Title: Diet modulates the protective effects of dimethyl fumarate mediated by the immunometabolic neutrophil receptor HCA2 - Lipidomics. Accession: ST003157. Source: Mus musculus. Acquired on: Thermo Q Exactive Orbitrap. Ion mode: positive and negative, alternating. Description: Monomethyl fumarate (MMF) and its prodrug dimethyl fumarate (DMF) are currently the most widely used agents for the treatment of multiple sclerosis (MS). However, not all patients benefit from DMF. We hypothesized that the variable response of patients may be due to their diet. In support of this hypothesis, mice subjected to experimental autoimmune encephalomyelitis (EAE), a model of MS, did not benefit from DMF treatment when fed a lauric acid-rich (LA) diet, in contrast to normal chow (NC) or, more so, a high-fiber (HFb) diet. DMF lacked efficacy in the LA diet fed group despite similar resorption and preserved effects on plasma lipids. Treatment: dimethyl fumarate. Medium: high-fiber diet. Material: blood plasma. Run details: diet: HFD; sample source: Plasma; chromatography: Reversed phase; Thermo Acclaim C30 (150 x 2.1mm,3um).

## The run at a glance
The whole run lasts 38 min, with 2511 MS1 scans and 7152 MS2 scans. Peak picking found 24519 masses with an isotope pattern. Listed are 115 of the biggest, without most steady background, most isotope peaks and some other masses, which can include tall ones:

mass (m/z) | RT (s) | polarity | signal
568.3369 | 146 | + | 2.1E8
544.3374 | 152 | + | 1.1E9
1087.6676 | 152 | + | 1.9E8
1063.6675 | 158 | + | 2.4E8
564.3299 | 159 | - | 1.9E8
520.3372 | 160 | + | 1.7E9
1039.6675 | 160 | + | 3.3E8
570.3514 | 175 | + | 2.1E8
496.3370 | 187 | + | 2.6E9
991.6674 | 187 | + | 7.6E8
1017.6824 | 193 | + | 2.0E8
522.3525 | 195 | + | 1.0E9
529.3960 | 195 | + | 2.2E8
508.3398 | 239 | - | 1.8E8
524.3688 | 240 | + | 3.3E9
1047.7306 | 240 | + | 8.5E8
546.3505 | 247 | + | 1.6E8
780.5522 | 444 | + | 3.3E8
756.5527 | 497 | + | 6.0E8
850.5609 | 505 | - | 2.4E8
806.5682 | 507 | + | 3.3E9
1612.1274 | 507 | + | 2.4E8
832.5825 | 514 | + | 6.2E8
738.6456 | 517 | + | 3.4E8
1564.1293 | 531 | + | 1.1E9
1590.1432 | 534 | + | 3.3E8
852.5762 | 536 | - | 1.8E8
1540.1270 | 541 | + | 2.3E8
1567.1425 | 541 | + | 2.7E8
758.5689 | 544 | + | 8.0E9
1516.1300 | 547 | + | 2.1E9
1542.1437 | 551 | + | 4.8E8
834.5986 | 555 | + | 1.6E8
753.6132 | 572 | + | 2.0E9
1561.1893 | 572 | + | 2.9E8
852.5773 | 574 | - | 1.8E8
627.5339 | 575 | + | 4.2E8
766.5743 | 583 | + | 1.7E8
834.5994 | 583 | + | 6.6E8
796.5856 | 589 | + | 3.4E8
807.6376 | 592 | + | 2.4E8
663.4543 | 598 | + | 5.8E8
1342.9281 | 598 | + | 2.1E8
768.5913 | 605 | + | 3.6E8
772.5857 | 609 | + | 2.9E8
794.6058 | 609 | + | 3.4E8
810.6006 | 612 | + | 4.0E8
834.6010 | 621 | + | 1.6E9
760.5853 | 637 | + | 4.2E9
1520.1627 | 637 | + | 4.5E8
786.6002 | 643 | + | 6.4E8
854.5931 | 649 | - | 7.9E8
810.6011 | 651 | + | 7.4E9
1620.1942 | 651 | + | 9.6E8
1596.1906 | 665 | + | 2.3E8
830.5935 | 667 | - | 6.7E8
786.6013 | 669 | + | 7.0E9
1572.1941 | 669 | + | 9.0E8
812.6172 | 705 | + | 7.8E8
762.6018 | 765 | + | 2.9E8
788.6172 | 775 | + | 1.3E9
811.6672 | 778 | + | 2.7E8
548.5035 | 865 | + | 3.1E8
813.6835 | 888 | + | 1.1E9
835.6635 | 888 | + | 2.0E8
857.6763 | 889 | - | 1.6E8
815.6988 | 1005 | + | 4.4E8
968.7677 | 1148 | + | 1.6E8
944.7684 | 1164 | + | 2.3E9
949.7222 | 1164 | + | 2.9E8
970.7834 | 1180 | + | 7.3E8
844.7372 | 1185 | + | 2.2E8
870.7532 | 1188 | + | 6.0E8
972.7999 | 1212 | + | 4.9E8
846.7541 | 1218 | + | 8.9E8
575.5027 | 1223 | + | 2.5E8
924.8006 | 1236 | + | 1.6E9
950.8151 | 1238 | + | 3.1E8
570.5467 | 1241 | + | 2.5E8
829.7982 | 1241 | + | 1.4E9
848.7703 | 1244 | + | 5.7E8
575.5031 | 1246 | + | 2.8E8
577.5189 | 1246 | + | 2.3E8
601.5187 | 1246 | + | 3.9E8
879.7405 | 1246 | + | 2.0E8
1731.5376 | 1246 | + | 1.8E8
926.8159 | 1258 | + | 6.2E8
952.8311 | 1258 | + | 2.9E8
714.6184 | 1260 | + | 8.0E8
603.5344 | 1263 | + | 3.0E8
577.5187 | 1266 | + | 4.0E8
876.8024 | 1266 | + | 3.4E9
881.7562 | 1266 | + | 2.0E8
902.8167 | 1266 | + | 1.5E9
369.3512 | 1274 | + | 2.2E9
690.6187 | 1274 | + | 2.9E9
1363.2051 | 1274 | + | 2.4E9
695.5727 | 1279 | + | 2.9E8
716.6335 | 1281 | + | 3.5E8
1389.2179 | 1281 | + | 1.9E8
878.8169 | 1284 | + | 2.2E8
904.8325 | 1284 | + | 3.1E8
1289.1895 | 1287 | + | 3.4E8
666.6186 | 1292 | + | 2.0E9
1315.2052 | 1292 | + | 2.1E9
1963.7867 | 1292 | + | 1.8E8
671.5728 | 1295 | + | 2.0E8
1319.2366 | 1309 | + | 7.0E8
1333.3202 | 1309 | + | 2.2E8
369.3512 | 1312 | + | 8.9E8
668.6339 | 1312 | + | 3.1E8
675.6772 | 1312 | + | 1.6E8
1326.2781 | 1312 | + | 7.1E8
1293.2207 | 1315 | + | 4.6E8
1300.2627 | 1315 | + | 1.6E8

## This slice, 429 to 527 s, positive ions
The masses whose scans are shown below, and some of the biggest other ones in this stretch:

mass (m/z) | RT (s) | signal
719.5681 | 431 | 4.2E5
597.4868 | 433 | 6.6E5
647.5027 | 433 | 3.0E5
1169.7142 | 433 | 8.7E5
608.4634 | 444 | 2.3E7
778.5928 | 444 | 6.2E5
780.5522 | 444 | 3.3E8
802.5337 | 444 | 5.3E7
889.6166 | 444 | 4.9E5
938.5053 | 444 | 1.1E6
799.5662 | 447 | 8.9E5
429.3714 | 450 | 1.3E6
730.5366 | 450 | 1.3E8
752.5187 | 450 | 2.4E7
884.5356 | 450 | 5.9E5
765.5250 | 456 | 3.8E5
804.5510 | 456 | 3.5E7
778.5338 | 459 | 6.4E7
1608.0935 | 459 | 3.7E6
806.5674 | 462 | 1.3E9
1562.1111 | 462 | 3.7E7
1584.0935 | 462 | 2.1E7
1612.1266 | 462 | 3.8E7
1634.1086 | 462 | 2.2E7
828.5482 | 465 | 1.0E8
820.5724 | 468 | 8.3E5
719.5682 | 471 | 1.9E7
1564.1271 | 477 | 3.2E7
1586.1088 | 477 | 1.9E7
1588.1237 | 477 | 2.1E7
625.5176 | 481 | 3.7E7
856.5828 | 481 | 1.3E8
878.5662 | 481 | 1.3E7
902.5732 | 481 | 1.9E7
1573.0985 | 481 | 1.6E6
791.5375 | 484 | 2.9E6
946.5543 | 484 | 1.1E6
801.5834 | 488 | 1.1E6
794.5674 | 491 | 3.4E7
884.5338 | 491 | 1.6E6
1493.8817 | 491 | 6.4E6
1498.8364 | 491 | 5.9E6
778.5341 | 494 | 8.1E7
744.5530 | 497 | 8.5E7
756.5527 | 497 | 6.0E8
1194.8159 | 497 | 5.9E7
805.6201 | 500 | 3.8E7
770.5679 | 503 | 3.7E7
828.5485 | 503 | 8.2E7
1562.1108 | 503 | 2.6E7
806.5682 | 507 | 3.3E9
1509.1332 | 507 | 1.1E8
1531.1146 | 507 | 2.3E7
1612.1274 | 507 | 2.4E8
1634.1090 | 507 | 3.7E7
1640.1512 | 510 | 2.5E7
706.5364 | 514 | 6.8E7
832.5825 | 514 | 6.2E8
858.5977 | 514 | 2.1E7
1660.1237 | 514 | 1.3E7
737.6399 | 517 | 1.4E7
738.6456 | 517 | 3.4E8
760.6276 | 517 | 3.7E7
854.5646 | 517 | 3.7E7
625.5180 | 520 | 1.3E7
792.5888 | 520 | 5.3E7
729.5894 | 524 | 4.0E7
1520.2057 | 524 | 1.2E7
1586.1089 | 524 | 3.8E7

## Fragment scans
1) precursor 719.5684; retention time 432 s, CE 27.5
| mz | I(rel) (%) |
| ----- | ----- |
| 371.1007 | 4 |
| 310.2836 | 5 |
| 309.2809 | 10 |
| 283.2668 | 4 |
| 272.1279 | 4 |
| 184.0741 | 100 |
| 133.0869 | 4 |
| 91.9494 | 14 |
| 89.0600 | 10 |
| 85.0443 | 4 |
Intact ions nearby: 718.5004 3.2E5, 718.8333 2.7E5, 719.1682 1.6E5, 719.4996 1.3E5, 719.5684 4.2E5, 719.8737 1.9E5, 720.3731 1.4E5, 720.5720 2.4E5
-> Likely the lipid SM 34:1;O3 (C39H79N2O7P, [M+H]+). Estimated probability 0.71. The spectrum may be mixed.
Fragment ions:
  184.0741 C5H15NO4P+
  309.2809 C20H37O2+

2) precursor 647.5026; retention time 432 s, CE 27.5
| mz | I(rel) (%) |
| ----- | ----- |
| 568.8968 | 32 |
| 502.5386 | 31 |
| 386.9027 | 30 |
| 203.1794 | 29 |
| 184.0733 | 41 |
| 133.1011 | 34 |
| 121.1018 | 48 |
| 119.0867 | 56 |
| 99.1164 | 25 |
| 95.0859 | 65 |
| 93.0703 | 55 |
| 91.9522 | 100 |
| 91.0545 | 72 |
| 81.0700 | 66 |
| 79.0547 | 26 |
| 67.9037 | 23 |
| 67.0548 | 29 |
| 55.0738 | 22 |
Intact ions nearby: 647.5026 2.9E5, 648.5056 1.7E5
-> By mass alone: 121.1018 C9H13+, 119.0867 C9H11+, 99.1164 C7H15+, 95.0859 C7H11+, 93.0703 C7H9+, 91.0545 C7H7+, 81.0700 C6H9+, 79.0547 C6H7+, 67.0548 C5H7+. Commonly read as 91.0545 (benzyl or tropylium), though other structures fit.

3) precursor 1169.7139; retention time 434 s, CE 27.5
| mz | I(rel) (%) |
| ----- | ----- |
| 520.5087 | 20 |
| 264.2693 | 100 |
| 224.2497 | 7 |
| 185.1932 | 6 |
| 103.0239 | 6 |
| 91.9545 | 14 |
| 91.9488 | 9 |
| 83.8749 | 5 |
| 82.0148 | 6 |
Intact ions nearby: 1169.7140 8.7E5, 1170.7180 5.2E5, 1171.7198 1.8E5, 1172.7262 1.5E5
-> [M+H]+ of C57H104N2O22; a weak lead is CCCCCCCCCCCCCC=CC(O)C(COC1OC(CO)C(OC2OC(CO)C(O)C(OC3(C(=O)O)CC(O)C(NC(=O)CO)C(C(O)C(O)CO)O3)C2O)C(O)C1O)NC(=O)CCCCCCCCCCCCCCC or something close to it. A better scan would help confirm this. Estimated probability 0.51.
Fragment ions:
  264.2693 C18H34N+
Structure candidates for C57H104N2O22 [M+H]+, most likely first:
  12% CCCCCCCCCCCCCC=CC(O)C(COC1OC(CO)C(OC2OC(CO)C(O)C(OC3(C(=O)O)CC(O)C(NC(=O)CO)C(C(O)C(O)CO)O3)C2O)C(O)C1O)NC(=O)CCCCCCCCCCCCCCC
  88% something else

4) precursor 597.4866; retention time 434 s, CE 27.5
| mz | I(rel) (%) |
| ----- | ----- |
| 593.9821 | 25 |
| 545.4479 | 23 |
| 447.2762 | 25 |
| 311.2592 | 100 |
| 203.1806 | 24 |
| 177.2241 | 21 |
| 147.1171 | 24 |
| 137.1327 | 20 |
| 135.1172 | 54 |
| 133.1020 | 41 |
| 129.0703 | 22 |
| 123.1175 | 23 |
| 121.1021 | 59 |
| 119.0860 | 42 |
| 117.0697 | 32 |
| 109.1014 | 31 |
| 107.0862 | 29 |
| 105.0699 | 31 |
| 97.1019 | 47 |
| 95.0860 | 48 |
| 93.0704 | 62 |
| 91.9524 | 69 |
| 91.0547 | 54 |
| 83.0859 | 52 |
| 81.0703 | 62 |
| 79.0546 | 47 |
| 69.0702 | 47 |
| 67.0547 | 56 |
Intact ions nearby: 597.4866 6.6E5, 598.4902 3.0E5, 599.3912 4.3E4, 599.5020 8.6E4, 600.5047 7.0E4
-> By mass alone: 147.1171 C11H15+, 137.1327 C10H17+, 135.1172 C10H15+, 133.1020 C10H13+, 129.0703 C10H9+, 123.1175 C9H15+, 121.1021 C9H13+, 119.0860 C9H11+, 109.1014 C8H13+, 107.0862 C8H11+, 105.0699 C8H9+, 97.1019 C7H13+, 95.0860 C7H11+, 93.0704 C7H9+, 91.0547 C7H7+, 83.0859 C6H11+, 81.0703 C6H9+, 79.0546 C6H7+, 69.0702 C5H9+, 67.0547 C5H7+. Commonly read as 91.0547 (benzyl or tropylium), though other structures fit.

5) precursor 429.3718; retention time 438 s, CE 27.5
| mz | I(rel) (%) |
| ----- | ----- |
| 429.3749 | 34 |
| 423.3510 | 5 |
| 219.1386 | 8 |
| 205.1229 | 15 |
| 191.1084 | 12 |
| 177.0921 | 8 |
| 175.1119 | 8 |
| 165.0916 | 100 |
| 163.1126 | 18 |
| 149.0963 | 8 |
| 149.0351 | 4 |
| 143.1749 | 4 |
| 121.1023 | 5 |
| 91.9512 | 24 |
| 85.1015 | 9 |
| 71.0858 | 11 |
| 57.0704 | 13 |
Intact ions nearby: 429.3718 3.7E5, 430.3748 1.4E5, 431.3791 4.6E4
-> Best ion formula, uncertain: C29H49O2+. Estimated probability 0.70.
Fragment ions:
  57.0704 C4H9+
  71.0858 C5H11+
  85.1015 C6H13+
  121.1023 C9H13+
  149.0963 C10H13O+
  163.1126 C11H15O+
  165.0916 C10H13O2+
  175.1119 C12H15O+
  177.0921 C11H13O2+
  191.1084 C12H15O2+
  205.1229 C13H17O2+
  219.1386 C14H19O2+
  429.3749 C29H49O2+ precursor
Structure candidates, most likely first:
  18% Cc1c(C)c2c(c(C)c1O)CCC(C)(C=CCC(C)CCCC(C)CCCC(C)C)O2 as [M+H]+
  14% Cc1c(C)c2c(c(C)c1O)CCC(C)(CCCC(C)CCCC(C)CCCC(C)(C)O)O2 as [M+H-H2O]+
  7% 13-hydroxy-alpha-tocopherol, Cc1c(C)c2c(c(C)c1O)CCC(C)(CCCC(C)CCCC(C)CCCC(C)CO)O2 as [M+H-H2O]+
  61% something else

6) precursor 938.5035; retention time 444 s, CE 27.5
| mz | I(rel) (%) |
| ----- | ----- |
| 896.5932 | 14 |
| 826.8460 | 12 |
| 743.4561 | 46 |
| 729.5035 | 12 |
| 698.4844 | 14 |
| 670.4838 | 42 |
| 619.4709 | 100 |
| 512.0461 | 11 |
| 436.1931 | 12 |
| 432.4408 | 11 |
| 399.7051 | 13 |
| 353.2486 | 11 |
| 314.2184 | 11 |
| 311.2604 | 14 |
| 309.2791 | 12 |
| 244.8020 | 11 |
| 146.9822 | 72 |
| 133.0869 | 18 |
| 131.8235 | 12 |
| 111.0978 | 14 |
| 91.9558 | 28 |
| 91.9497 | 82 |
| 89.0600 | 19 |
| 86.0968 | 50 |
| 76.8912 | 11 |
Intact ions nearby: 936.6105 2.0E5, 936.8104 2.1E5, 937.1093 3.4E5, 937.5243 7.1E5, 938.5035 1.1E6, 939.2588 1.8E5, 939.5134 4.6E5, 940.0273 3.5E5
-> By mass alone: 89.0600 C4H9O2+, 86.0968 C5H12N+. Commonly read as 89.0600 (polyethylene glycol unit), 86.0968 (leucine or isoleucine immonium), though other structures fit.

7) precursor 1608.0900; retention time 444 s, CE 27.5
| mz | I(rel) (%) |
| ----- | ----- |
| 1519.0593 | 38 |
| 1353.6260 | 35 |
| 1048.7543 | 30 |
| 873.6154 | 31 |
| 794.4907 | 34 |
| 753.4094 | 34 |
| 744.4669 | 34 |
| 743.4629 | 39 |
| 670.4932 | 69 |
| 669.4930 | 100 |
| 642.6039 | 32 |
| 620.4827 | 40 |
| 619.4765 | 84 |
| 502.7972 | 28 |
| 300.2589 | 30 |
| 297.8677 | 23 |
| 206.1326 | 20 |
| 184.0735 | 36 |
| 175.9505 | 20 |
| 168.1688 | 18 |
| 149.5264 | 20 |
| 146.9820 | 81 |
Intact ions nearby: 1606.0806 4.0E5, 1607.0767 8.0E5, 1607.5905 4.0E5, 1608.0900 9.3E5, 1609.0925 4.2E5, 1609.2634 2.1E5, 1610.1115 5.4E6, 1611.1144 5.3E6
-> Best ion formula, uncertain: C92H157N2O16P2+. This ion alone may not settle the call. Much of the strong signal is not assigned to this ion.

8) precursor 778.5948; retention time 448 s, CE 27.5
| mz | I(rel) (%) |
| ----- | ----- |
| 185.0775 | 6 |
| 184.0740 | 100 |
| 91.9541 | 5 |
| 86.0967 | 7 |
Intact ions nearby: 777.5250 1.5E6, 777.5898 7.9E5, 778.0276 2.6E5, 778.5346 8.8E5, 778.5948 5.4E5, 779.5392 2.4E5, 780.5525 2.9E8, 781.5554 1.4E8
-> Likely the lipid SM 40:6;O2 (C45H81N2O6P, [M+H]+). The selected precursor is its M+1 isotope peak. Estimated probability 0.71. The spectrum may be mixed.

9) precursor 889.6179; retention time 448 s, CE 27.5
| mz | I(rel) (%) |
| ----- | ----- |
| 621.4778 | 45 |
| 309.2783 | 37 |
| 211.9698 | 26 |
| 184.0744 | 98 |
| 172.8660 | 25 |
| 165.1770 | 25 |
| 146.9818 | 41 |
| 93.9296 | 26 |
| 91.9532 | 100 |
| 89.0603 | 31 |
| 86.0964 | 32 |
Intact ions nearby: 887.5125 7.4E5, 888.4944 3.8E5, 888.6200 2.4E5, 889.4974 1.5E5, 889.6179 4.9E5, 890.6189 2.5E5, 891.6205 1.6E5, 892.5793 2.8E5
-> By mass alone: 89.0603 C4H9O2+, 86.0964 C5H12N+. Commonly read as 89.0603 (polyethylene glycol unit), though other structures fit.

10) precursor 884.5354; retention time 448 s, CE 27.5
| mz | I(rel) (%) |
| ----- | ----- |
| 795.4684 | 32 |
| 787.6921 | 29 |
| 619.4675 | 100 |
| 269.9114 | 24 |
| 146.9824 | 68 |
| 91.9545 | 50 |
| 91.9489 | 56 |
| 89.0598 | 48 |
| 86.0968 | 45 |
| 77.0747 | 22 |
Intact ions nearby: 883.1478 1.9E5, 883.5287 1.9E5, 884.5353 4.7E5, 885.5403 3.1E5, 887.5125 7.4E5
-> By mass alone: 89.0598 C4H9O2+, 86.0968 C5H12N+. Commonly read as 89.0598 (polyethylene glycol unit), 86.0968 (leucine or isoleucine immonium), though other structures fit.

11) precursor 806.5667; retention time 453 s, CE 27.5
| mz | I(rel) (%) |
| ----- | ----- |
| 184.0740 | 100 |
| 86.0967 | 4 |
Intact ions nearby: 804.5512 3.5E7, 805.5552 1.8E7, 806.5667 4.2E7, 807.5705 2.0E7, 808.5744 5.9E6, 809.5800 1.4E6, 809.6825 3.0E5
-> Likely the lipid PC 38:7 (C46H78NO8P, [M+H]+). The selected precursor is its M+2 isotope peak. Estimated probability 0.72.

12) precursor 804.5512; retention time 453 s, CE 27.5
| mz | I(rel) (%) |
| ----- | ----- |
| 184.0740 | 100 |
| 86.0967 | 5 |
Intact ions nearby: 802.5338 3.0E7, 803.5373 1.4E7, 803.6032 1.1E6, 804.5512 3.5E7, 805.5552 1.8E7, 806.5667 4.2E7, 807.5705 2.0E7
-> Level 3: PC 38:7 | C46H78NO8P | [M+H]+.
Fragment ions:
  86.0967 C5H12N+
  184.0740 C5H15NO4P+

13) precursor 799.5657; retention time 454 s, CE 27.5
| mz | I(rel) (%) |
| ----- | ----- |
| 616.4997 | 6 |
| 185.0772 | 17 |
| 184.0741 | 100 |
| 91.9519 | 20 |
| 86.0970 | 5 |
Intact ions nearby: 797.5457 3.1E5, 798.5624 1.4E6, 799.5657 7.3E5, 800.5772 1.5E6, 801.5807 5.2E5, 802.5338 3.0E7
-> Likely the lipid PC 36:4;O (C44H80NO9P, [M+H]+). The selected precursor is its M+1 isotope peak. Estimated probability 0.80.

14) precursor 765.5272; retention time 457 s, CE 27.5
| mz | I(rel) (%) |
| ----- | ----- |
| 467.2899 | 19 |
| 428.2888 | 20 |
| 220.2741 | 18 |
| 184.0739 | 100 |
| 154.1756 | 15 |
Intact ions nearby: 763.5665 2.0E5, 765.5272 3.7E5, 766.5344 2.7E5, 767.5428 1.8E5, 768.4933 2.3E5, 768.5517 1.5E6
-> Tentatively the lipid SM 36:3;O2 (C41H79N2O6P, [M+K]+). This ion alone may not settle the call. Estimated probability 0.55.

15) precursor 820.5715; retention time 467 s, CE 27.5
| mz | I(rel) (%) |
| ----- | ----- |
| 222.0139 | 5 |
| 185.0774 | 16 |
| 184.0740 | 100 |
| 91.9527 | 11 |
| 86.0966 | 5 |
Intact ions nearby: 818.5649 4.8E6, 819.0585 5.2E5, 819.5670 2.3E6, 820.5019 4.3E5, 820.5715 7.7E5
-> Best ion formula, uncertain: C47H81NO8P+.

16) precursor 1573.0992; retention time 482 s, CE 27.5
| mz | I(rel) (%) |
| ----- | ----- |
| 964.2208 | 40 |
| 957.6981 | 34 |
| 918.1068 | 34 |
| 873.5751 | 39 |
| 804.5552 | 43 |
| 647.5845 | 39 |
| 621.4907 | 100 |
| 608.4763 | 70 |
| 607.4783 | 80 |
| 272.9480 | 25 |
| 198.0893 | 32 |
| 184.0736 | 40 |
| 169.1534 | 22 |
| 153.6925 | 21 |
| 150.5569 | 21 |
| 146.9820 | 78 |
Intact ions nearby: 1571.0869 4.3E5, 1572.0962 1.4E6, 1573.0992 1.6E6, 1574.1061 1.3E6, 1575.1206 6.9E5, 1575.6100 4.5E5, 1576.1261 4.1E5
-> Best ion formula, uncertain: C88H156N3O16P2+. This ion alone may not settle the call. Much of the strong signal is not assigned to this ion.

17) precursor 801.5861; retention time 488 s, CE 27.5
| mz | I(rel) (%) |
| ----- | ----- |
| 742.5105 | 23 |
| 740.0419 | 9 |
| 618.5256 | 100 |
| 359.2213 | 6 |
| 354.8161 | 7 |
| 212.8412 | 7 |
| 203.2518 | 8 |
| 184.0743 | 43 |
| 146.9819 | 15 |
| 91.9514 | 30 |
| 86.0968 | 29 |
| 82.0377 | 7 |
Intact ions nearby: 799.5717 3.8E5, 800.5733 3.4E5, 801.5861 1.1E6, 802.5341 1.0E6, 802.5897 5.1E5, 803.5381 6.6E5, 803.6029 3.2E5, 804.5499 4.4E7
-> Tentatively the lipid PC 36:3;O (C44H82NO9P, [M+H]+). The selected precursor is its M+1 isotope peak. Estimated probability 0.62.

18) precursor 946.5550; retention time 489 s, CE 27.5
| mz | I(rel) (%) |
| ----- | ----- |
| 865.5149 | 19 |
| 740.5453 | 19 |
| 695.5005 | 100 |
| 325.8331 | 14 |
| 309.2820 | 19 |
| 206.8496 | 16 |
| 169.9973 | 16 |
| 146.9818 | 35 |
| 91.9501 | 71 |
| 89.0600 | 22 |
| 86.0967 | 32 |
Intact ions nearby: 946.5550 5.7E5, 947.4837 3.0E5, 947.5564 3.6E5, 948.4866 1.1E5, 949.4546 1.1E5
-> By mass alone: 89.0600 C4H9O2+, 86.0967 C5H12N+. Commonly read as 89.0600 (polyethylene glycol unit), 86.0967 (leucine or isoleucine immonium), though other structures fit.

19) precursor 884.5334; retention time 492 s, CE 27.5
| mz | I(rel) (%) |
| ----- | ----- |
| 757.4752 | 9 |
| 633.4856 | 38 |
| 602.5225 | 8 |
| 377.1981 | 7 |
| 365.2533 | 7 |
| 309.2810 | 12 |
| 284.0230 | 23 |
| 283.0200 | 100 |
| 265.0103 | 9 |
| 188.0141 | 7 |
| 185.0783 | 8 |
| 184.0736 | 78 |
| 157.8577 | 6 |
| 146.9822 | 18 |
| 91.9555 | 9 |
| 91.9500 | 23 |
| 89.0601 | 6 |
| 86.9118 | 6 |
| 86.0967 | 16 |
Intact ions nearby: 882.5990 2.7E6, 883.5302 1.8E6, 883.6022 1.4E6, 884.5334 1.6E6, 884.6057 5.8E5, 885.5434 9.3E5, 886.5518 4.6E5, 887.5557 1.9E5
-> By mass alone: 89.0601 C4H9O2+, 86.0967 C5H12N+.

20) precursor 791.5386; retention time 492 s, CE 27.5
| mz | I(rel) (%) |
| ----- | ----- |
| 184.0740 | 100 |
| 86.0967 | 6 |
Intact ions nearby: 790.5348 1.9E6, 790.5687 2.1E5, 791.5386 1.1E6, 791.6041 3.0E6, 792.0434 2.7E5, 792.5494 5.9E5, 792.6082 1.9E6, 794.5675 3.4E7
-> Best ion formula, uncertain: C43H78NNaO8P+. Estimated probability 0.85. Likely class: Glycerophospholipids. The selected precursor is its M+1 isotope peak. The spectrum may be mixed.

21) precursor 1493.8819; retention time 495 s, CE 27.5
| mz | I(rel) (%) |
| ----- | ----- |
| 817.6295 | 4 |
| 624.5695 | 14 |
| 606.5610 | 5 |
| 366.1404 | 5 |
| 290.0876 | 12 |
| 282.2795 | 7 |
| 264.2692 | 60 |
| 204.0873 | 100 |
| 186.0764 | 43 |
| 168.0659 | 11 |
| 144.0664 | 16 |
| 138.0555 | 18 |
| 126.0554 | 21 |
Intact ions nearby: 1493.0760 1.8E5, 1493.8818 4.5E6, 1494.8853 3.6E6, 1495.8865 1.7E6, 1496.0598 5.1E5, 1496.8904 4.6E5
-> C73H129N4O27+; most likely C73H125N3O27 as [M+NH4]+. No structure assigned. Estimated probability 0.84.
Fragment ions:
  126.0554 C6H8NO2+
  138.0555 C7H8NO2+
  144.0664 C6H10NO3+
  168.0659 C8H10NO3+
  186.0764 C8H12NO4+
  204.0873 C8H14NO5+
  264.2692 C18H34N+
  282.2795 C18H36NO+
  290.0876 C11H16NO8+
  366.1404 C14H24NO10+

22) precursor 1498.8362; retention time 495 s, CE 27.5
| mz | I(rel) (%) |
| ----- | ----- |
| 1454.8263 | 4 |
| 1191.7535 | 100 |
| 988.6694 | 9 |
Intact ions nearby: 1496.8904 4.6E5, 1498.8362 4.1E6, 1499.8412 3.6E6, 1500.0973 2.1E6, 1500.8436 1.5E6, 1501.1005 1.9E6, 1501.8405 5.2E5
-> Appears at about the same time as scan 21, and together they fit one molecule, C73H125N3O27, as [M+NH4]+ there and [M+Na]+ here. The ion is then C73H125N3NaO27+.

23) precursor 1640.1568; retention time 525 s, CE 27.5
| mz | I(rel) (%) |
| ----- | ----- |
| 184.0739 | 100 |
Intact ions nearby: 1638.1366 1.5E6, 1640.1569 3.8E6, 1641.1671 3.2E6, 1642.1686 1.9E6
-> Best ion formula, uncertain: C94H165N2O16P2+.
Fragment ions:
  184.0739 C5H15NO4P+

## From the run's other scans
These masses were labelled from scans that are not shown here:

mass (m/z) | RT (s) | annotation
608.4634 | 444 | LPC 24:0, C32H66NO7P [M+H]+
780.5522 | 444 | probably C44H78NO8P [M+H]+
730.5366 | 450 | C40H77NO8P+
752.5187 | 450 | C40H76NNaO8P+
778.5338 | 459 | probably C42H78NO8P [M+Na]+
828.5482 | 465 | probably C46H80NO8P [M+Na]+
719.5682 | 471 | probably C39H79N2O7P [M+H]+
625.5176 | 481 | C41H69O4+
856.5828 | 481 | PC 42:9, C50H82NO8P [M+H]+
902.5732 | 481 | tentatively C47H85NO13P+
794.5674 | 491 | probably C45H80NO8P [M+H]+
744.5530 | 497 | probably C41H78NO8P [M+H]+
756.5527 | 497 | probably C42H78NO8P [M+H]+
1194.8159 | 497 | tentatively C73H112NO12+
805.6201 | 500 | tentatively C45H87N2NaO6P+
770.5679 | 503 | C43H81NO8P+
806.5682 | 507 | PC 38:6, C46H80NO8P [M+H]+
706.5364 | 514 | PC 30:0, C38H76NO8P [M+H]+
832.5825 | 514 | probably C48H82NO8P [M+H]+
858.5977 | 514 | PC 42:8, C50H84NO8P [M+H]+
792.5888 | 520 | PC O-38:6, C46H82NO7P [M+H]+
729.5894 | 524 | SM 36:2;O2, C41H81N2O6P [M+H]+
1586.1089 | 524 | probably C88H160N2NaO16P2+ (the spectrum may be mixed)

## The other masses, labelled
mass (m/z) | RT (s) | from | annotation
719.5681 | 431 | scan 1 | likely SM 34:1;O3, C39H79N2O7P [M+H]+ (the spectrum may be mixed)
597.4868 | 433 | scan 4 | not assigned
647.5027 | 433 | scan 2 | not assigned
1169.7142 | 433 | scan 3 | tentatively CCCCCCCCCCCCCC=CC(O)C(COC1OC(CO)C(OC2OC(CO)C(O)C(OC3(C(=O)O)CC(O)C(NC(=O)CO)C(C(O)C(O)CO)O3)C2O)C(O)C1O)NC(=O)CCCCCCCCCCCCCCC or an isomer, C57H104N2O22 [M+H]+
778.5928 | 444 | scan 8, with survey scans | probably an isotope peak of 777.5894
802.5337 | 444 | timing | probably [M+Na]+ of the molecule that gives 780.5522 (C44H78NO8P)
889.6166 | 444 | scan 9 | not assigned
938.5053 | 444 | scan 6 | not assigned
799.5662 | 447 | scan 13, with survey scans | probably an isotope peak of 798.5613
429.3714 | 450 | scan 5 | tentatively C29H49O2+
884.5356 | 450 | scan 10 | not assigned
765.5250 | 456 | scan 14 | tentatively SM 36:3;O2, C41H79N2O6P [M+K]+
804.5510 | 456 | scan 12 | PC 38:7, C46H78NO8P [M+H]+
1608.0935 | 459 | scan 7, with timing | probably [2M+H]+ of the molecule that gives 804.5510 (PC 38:7)
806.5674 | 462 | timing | probably [M+H]+ of the molecule that gives 828.5482 (C46H80NO8P)
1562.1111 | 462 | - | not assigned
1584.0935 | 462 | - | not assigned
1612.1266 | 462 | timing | probably [2M+H]+ of the molecule that gives 828.5482 (C46H80NO8P)
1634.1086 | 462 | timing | probably [2M+Na]+ of the molecule that gives 828.5482 (C46H80NO8P)
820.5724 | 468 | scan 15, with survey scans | probably an isotope peak of 818.5660
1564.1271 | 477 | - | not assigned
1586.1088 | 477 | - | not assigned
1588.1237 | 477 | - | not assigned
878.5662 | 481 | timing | probably [M+Na]+ of the molecule that gives 856.5828 (PC 42:9)
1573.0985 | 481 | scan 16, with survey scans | probably an isotope peak of 1572.0947, and not the ion that its scan alone suggests
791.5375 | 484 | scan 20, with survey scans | probably an isotope peak of 790.5342
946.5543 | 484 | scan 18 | not assigned
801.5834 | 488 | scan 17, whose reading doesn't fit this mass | not assigned
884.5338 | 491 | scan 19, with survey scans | probably an isotope peak of 883.5308
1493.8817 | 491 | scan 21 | probably C73H125N3O27 [M+NH4]+
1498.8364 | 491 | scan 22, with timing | probably [M+Na]+ of the molecule that gives 1493.8817 (C73H125N3O27)
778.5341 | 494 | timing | probably [M+Na]+ of the molecule that gives 756.5527 (C42H78NO8P)
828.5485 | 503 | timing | probably [M+Na]+ of the molecule that gives 806.5682 (PC 38:6)
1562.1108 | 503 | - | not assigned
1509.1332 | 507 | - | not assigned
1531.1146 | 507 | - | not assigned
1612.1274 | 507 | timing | probably [2M+H]+ of the molecule that gives 806.5682 (PC 38:6)
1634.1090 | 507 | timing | probably [2M+Na]+ of the molecule that gives 806.5682 (PC 38:6)
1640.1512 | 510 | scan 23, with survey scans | probably an isotope peak of 1638.1420, and not the ion that its scan alone suggests
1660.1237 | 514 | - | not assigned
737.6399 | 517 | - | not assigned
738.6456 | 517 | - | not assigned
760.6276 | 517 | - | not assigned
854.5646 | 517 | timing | probably [M+Na]+ of the molecule that gives 832.5825 (C48H82NO8P)
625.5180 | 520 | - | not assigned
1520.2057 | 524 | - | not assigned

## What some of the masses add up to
- At 444 s, 2 masses probably come from one molecule, C44H78NO8P: 780.5522 [M+H]+ and 802.5337 [M+Na]+.
- At 456 s, 2 masses probably come from one molecule, PC 38:7 (C46H78NO8P): 804.5510 [M+H]+ and 1608.0935 [2M+H]+.
- At 465 s, 4 masses probably come from one molecule, C46H80NO8P: 828.5482 [M+Na]+, 806.5674 [M+H]+, 1612.1266 [2M+H]+ and 1634.1086 [2M+Na]+.
- At 481 s, 2 masses probably come from one molecule, PC 42:9 (C50H82NO8P): 856.5828 [M+H]+ and 878.5662 [M+Na]+.
- At 491 s, 2 masses probably come from one molecule, C73H125N3O27: 1493.8817 [M+NH4]+ and 1498.8364 [M+Na]+.
- At 497 s, 2 masses probably come from one molecule, C42H78NO8P: 756.5527 [M+H]+ and 778.5341 [M+Na]+.
- At 507 s, 4 masses probably come from one molecule, PC 38:6 (C46H80NO8P): 806.5682 [M+H]+, 828.5485 [M+Na]+, 1612.1274 [2M+H]+ and 1634.1090 [2M+Na]+.
- At 514 s, 2 masses probably come from one molecule, C48H82NO8P: 832.5825 [M+H]+ and 854.5646 [M+Na]+.